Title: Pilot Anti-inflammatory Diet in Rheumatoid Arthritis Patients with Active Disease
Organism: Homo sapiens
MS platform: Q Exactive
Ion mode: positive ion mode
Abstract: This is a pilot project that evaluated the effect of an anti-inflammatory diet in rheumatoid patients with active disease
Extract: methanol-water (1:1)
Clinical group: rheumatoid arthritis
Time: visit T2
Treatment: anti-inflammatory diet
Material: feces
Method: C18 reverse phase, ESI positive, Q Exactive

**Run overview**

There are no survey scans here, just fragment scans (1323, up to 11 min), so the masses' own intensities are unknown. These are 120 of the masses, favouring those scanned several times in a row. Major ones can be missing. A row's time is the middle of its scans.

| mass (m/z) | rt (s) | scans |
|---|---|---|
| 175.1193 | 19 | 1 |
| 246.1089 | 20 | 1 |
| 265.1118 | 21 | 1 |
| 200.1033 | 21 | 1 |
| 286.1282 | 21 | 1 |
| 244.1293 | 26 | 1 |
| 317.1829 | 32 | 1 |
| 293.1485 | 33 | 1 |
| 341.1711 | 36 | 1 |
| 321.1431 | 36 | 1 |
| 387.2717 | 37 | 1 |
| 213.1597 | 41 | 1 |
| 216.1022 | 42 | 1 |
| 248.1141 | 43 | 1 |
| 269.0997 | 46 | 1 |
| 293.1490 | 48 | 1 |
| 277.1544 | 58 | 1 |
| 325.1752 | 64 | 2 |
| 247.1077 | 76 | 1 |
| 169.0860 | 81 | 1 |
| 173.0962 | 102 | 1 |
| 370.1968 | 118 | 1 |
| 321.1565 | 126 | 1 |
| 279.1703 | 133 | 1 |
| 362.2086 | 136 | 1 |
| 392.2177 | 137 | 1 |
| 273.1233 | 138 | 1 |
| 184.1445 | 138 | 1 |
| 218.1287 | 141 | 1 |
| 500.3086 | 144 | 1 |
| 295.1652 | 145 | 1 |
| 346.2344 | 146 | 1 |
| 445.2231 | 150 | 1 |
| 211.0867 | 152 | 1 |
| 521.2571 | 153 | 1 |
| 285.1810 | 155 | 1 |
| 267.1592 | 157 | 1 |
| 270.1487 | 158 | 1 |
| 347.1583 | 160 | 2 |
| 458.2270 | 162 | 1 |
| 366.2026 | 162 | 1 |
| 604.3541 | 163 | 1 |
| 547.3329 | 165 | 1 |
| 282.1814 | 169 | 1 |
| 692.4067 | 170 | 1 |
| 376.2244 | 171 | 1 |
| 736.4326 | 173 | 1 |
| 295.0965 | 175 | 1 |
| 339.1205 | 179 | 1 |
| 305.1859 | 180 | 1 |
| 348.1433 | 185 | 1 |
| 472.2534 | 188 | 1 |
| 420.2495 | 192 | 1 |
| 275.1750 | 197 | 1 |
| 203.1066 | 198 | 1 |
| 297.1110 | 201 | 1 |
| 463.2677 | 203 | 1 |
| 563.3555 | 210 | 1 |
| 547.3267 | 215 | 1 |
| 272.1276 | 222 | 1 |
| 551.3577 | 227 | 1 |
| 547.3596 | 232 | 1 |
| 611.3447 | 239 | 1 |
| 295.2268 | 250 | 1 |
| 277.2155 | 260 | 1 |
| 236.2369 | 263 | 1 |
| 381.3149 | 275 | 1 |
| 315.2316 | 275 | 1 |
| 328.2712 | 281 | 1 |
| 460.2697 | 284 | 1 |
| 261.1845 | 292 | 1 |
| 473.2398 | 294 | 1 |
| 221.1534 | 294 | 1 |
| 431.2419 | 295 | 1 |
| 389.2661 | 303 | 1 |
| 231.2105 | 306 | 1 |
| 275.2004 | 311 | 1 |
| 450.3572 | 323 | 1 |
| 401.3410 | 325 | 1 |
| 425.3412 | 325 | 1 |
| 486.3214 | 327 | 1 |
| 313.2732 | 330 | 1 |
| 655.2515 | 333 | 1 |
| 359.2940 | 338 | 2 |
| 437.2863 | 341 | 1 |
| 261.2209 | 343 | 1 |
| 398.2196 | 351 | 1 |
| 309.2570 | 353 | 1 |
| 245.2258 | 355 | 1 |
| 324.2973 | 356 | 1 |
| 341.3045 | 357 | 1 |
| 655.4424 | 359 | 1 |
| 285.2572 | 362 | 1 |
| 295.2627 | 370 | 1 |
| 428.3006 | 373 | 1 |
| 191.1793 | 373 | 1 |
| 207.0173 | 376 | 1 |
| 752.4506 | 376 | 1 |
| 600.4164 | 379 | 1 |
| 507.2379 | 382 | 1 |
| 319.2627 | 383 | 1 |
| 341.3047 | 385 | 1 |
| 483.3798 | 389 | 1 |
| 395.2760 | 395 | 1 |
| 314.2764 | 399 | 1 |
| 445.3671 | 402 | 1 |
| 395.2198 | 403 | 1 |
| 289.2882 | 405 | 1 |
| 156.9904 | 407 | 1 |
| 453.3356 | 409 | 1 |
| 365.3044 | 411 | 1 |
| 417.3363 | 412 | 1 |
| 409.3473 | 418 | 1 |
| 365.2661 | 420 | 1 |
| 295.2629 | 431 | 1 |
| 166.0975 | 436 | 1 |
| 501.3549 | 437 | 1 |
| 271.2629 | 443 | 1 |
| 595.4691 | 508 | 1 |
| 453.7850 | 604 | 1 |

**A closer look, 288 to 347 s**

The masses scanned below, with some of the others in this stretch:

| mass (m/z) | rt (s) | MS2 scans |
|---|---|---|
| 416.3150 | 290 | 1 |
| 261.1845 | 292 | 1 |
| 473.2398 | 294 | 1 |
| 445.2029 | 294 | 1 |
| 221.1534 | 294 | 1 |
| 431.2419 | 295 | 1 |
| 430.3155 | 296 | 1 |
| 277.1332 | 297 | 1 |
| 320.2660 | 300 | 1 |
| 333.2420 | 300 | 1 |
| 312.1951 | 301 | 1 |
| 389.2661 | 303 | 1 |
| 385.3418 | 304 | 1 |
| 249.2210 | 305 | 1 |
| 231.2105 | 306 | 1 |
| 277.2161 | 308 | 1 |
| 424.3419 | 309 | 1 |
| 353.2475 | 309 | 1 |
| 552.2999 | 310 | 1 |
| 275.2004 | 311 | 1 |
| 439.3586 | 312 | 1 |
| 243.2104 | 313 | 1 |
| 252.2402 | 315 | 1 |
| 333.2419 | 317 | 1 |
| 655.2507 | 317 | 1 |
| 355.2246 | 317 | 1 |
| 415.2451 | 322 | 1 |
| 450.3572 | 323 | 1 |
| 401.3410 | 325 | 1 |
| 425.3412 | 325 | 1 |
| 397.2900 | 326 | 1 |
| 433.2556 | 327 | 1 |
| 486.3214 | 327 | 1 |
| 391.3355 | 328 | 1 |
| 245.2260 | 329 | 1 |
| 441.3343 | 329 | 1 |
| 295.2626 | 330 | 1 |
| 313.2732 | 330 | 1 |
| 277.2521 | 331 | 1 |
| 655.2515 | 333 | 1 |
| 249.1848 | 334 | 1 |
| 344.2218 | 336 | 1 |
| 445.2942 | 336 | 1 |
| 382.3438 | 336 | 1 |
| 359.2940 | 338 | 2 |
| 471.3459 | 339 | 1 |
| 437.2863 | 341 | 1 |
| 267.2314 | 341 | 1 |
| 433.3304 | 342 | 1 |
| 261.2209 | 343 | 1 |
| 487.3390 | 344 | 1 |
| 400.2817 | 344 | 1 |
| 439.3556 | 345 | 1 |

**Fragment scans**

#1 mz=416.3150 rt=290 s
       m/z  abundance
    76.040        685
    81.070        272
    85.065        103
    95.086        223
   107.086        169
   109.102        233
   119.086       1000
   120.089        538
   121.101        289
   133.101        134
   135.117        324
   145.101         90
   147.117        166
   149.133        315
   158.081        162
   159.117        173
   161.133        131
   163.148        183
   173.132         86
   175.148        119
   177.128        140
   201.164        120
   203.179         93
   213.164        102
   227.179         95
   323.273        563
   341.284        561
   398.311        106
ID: Composition C26H42NO3+; not identified further. Likely class: Steroids and steroid derivatives.
Assigned peaks: 76.040 C2H6NO2+ | 81.070 C6H9+ | 85.065 C5H9O+ | 95.086 C7H11+ | 107.086 C8H11+ | 109.102 C8H13+ | 119.086 C9H11+ | 121.101 C9H13+ | 133.101 C10H13+ | 135.117 C10H15+ | 145.101 C11H13+ | 147.117 C11H15+ | 149.133 C11H17+ | 158.081 C7H12NO3+ | 159.117 C12H15+ | 161.133 C12H17+ | 163.148 C12H19+ | 173.132 C13H17+ | 175.148 C13H19+ | 177.128 C12H17O+ | 201.164 C15H21+ | 203.179 C15H23+ | 213.164 C16H21+ | 227.179 C17H23+ | 323.273 C24H35+ | 341.284 C24H37O+

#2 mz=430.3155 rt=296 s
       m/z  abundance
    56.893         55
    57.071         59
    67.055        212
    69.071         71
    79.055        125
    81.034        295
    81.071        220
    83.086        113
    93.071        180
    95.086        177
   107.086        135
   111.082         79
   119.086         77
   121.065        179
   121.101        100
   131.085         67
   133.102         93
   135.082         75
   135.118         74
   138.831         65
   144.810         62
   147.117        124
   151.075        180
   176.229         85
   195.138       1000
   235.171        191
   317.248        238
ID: Likely formula C23H40O6 ([M+NH4]+, ion C23H44NO6+).
Assigned peaks: 57.071 C4H9+ | 67.055 C5H7+ | 69.071 C5H9+ | 79.055 C6H7+ | 81.034 C5H5O+ | 81.071 C6H9+ | 83.086 C6H11+ | 93.071 C7H9+ | 95.086 C7H11+ | 107.086 C8H11+ | 111.082 C7H11O+ | 119.086 C9H11+ | 121.065 C8H9O+ | 121.101 C9H13+ | 131.085 C10H11+ | 133.102 C10H13+ | 135.118 C10H15+ | 147.117 C11H15+ | 151.075 C9H11O2+ | 195.138 C12H19O2+ | 317.248 C21H33O2+

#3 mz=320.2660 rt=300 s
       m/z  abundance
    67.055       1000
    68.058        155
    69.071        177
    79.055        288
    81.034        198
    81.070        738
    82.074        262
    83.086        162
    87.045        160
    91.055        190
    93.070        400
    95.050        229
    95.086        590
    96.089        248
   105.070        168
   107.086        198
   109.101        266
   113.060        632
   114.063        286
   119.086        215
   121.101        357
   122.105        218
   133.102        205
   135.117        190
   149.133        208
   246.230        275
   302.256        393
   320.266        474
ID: Composition C21H35O2+; not identified further. The selected precursor is its M+1 isotope peak.

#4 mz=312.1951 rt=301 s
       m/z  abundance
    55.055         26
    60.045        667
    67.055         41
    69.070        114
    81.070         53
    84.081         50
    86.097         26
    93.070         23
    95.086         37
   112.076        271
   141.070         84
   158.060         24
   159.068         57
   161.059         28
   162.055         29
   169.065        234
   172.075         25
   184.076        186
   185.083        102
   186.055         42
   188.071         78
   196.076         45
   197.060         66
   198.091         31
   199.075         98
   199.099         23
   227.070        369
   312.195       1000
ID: Best ion formula, uncertain: C20H26NO2+.
Assigned peaks: 60.045 C2H6NO+ | 67.055 C5H7+ | 69.070 C5H9+ | 81.070 C6H9+ | 84.081 C5H10N+ | 95.086 C7H11+ | 112.076 C6H10NO+ | 141.070 C11H9+ | 161.059 C10H9O2+ | 162.055 C9H8NO2+ | 169.065 C12H9O+ | 184.076 C12H10NO+ | 185.083 C12H11NO+• | 186.055 C11H8NO2+ | 188.071 C11H10NO2+ | 196.076 C13H10NO+ | 197.060 C13H9O2+ | 198.091 C13H12NO+ | 199.075 C13H11O2+ | 312.195 precursor

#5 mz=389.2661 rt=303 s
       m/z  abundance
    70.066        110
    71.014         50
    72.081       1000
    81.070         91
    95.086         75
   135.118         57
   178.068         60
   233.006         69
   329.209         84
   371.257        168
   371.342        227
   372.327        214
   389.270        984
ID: Precursor loses H2O to 371.257. Fragments with one fitting formula: 135.118 C10H15+, 95.086 C7H11+, 81.070 C6H9+, 72.081 C4H10N+, 70.066 C4H8N+. No formula scored well. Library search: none.

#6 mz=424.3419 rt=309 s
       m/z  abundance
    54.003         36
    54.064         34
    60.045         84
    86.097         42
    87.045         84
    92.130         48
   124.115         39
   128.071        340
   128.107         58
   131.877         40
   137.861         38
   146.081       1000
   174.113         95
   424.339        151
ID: Best ion formula, uncertain: C25H46NO4+.
Assigned peaks: 60.045 C2H6NO+ | 86.097 C5H12N+ | 87.045 C4H7O2+ | 128.071 C6H10NO2+ | 128.107 C7H14NO+ | 146.081 C6H12NO3+ | 174.113 C8H16NO3+ | 424.339 precursor

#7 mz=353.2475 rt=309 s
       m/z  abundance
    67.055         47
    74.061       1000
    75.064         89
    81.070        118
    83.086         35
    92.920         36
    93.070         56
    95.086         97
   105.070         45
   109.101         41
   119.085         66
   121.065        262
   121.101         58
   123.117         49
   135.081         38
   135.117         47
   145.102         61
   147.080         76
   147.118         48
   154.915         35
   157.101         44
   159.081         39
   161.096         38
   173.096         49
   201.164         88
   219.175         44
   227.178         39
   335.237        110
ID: Likely formula C24H32O2 ([M+H]+, ion C24H33O2+). Much of the strong signal is not assigned to this ion.

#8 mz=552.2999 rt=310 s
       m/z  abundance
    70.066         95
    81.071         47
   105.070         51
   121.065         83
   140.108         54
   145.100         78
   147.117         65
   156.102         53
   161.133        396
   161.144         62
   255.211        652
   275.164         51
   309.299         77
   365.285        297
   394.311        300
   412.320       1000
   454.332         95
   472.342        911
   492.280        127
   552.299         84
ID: Likely formula C29H45NO7S ([M+H]+, ion C29H46NO7S+).
Assigned peaks: 70.066 C4H8N+ | 81.071 C6H9+ | 105.070 C8H9+ | 121.065 C8H9O+ | 140.108 C8H14NO+ | 147.117 C11H15+ | 156.102 C8H14NO2+ | 161.133 C12H17+ | 255.211 C19H27+ | 275.164 C17H23O3+ | 365.285 C26H37O+ | 394.311 C27H40NO+ | 412.320 C27H42NO2+ | 454.332 C29H44NO3+ | 472.342 C29H46NO4+ | 492.280 C27H42NO5S+ | 552.299 precursor

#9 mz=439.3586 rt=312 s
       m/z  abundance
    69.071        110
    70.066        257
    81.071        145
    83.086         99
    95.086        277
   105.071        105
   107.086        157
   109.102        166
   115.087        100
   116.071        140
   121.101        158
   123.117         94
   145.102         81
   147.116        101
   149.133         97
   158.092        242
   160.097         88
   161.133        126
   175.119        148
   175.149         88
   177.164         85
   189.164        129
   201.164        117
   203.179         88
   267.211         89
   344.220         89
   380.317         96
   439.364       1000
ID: Fragments with one fitting formula: 161.133 C12H17+, 160.097 C7H14NO3+, 158.092 C6H12N3O2+, 149.133 C11H17+, 147.116 C11H15+, 145.102 C11H13+, 123.117 C9H15+, 121.101 C9H13+, 116.071 C5H10NO2+, 115.087 C5H11N2O+, 109.102 C8H13+, 107.086 C8H11+, 105.071 C8H9+, 95.086 C7H11+, 83.086 C6H11+, 81.071 C6H9+, 70.066 C4H8N+, 69.071 C5H9+. No formula scored well. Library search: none.

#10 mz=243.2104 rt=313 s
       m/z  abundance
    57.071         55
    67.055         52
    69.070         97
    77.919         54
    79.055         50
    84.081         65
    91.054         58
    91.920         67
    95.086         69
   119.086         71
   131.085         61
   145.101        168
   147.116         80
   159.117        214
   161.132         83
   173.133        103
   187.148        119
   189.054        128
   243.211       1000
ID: Precursor loses C4H8 to 187.148. Fragments with one fitting formula: 173.133 C13H17+, 159.117 C12H15+, 145.101 C11H13+, 131.085 C10H11+, 119.086 C9H11+, 95.086 C7H11+, 91.054 C7H7+, 79.055 C6H7+, 69.070 C5H9+, 67.055 C5H7+, 57.071 C4H9+. No formula scored well. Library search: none.

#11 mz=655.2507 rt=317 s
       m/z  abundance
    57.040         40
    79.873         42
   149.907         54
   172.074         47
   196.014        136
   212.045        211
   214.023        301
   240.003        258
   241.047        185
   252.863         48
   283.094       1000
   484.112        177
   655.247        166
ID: Likely formula C36H40O10 ([M+Na]+, ion C36H40NaO10+).
Assigned peaks: 212.045 C11H9NaO3+• | 214.023 C10H7NaO4+• | 241.047 C12H10NaO4+ | 283.094 C15H16NaO4+ | 484.112 C26H21NaO8+• | 655.247 precursor
Candidates for C36H40O10 [M+Na]+, with the chance of each: COc1ccc2ccc(=O)oc2c1CC1OC2(C=Cc3c(cc4occc4c3OCC=C(C)CCC(O)C(C)(C)O)O2)OC1(C)C (in silico), p=15% | none of these, p=85%

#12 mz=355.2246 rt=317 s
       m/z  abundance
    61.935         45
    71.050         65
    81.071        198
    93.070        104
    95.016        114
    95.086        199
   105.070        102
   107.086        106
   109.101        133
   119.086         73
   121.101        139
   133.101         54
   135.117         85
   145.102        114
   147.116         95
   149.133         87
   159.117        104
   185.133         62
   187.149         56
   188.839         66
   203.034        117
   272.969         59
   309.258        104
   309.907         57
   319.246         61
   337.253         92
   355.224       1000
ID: Best ion formula, uncertain: C21H32NaO3+.
Assigned peaks: 71.050 C4H7O+ | 81.071 C6H9+ | 93.070 C7H9+ | 95.086 C7H11+ | 105.070 C8H9+ | 107.086 C8H11+ | 109.101 C8H13+ | 119.086 C9H11+ | 121.101 C9H13+ | 133.101 C10H13+ | 135.117 C10H15+ | 145.102 C11H13+ | 147.116 C11H15+ | 149.133 C11H17+ | 159.117 C12H15+ | 185.133 C14H17+ | 187.149 C14H19+ | 355.224 precursor
Candidates for C21H32O3 [M+Na]+, with the chance of each: oxymetholone, CC12CC(=CO)C(=O)CC1CCC1C2CCC2(C)C1CCC2(C)O, p=36% | Alfaxalone, CC(=O)C1CCC2C3CCC4CC(O)CCC4(C)C3C(=O)CC12C, p=5% | none of these, p=59%

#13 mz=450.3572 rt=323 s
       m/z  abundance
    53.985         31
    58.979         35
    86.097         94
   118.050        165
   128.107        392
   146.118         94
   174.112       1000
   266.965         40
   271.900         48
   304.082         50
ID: Best ion formula, uncertain: C27H48NO4+.
Assigned peaks: 86.097 C5H12N+ | 118.050 C4H8NO3+ | 128.107 C7H14NO+ | 146.118 C7H16NO2+ | 174.112 C8H16NO3+

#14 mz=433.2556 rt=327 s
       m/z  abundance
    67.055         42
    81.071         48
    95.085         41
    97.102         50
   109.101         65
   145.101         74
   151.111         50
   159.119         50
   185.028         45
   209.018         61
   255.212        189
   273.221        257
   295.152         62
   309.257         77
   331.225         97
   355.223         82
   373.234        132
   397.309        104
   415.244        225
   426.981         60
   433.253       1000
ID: Fragments with one fitting formula: 109.101 C8H13+, 95.085 C7H11+, 81.071 C6H9+, 67.055 C5H7+. No formula scored well. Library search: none.

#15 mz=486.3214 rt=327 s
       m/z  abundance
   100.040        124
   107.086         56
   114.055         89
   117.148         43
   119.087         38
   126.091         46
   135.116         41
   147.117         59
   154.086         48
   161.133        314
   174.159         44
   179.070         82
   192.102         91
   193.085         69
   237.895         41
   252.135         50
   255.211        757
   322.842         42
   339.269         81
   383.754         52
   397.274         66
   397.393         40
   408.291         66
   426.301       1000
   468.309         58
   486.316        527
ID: Precursor loses C2H4O2 to 426.301. Fragments with one fitting formula: 161.133 C12H17+, 147.117 C11H15+, 114.055 C5H8NO2+, 107.086 C8H11+, 100.040 C4H6NO2+. No formula scored well. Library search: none.

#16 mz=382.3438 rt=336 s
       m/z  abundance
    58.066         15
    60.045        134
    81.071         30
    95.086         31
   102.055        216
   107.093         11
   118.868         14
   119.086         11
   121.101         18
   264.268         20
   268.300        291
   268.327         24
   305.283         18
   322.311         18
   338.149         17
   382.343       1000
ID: Fragments with one fitting formula: 121.101 C9H13+, 102.055 C4H8NO2+, 95.086 C7H11+, 81.071 C6H9+, 60.045 C2H6NO+, 58.066 C3H8N+. Candidate ion formulas, none certain: C22H44N3O2+ 0.11. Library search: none.

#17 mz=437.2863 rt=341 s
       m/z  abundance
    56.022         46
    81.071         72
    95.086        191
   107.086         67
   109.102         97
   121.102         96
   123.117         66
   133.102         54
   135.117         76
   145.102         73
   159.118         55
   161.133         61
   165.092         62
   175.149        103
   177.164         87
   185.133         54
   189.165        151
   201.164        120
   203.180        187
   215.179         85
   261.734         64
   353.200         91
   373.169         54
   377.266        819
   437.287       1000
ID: Precursor loses C2H4O2 to 377.266. Fragments with one fitting formula: 165.092 C10H13O2+, 161.133 C12H17+, 145.102 C11H13+, 135.117 C10H15+, 123.117 C9H15+, 121.102 C9H13+, 109.102 C8H13+, 107.086 C8H11+. Candidate ion formulas, none certain: C20H41N2O8+ 0.09. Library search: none.

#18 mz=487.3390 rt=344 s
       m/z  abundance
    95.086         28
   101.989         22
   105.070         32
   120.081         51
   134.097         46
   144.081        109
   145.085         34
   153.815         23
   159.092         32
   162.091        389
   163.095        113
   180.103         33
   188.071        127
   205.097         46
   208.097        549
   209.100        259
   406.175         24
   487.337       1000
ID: Fragments with one fitting formula: 159.092 C10H11N2+, 144.081 C10H10N+, 134.097 C9H12N+, 120.081 C8H10N+, 105.070 C8H9+, 95.086 C7H11+. No formula scored well. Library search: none.

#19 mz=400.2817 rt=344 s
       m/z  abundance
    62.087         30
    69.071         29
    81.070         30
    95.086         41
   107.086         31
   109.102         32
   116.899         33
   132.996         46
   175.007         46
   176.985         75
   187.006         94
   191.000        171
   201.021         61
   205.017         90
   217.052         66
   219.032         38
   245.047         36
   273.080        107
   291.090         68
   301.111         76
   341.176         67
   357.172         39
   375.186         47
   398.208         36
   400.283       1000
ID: Fragments with one fitting formula: 109.102 C8H13+, 107.086 C8H11+, 95.086 C7H11+, 81.070 C6H9+, 69.071 C5H9+. No formula scored well. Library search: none.

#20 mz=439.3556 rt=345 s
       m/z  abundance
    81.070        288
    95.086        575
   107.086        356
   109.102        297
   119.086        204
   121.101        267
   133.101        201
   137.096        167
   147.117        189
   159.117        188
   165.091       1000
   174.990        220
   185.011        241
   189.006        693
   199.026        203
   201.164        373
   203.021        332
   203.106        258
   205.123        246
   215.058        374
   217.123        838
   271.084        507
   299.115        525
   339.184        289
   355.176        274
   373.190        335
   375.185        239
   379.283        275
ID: Best ion formula, uncertain: C30H47O2+.
Assigned peaks: 81.070 C6H9+ | 95.086 C7H11+ | 107.086 C8H11+ | 109.102 C8H13+ | 119.086 C9H11+ | 121.101 C9H13+ | 133.101 C10H13+ | 137.096 C9H13O+ | 147.117 C11H15+ | 159.117 C12H15+ | 165.091 C10H13O2+ | 201.164 C15H21+ | 205.123 C13H17O2+ | 217.123 C14H17O2+

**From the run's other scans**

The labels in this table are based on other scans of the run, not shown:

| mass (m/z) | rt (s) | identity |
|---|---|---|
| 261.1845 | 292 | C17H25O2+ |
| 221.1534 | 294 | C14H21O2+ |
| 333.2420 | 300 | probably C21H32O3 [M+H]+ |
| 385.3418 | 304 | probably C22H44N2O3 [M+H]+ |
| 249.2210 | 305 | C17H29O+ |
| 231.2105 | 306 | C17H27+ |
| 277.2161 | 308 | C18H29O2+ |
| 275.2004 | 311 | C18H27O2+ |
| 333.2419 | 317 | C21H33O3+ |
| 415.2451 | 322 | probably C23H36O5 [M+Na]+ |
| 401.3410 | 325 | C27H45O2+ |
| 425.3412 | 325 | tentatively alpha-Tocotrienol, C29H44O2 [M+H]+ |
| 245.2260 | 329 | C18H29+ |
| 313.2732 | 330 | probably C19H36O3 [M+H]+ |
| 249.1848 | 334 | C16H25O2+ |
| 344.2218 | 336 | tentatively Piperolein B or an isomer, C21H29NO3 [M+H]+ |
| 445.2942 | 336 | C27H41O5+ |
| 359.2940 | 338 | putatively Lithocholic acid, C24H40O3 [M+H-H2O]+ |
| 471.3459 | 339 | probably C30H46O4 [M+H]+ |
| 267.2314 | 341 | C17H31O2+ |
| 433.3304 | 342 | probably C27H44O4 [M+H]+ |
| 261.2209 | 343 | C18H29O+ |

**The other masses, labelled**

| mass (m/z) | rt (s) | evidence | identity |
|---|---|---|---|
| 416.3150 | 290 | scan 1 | C26H42NO3+ |
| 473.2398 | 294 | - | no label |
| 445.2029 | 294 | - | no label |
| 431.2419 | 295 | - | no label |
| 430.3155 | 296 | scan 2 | probably C23H40O6 [M+NH4]+ |
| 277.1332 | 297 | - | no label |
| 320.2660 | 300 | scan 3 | perhaps an isotope peak of C21H35O2+ |
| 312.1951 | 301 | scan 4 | tentatively C20H26NO2+ |
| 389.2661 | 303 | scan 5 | no label |
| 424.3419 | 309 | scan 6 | tentatively C25H46NO4+ |
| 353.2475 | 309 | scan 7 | probably C24H32O2 [M+H]+ (the spectrum may be mixed) |
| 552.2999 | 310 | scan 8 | probably C29H45NO7S [M+H]+ |
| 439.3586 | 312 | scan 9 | no label |
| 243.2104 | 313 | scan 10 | no label |
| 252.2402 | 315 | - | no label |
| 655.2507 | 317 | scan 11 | probably C36H40O10 [M+Na]+ |
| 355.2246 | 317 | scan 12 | tentatively C21H32NaO3+ |
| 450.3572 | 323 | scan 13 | tentatively C27H48NO4+ |
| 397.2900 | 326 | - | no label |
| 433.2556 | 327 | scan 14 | no label |
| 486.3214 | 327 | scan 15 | no label |
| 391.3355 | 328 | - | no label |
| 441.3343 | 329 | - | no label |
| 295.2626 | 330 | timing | probably [M+H-H2O]+ of the molecule that gives 313.2732 (C19H36O3) |
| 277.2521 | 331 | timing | probably [M+H-2H2O]+ of the molecule that gives 313.2732 (C19H36O3) |
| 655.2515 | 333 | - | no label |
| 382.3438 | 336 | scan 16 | no label |
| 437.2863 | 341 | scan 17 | no label |
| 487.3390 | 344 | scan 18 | no label |
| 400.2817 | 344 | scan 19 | no label |
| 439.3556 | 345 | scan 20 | tentatively C30H47O2+ |

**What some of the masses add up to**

- At 330 s, 3 masses probably come from one molecule, C19H36O3: 313.2732 [M+H]+, 295.2626 [M+H-H2O]+ and 277.2521 [M+H-2H2O]+.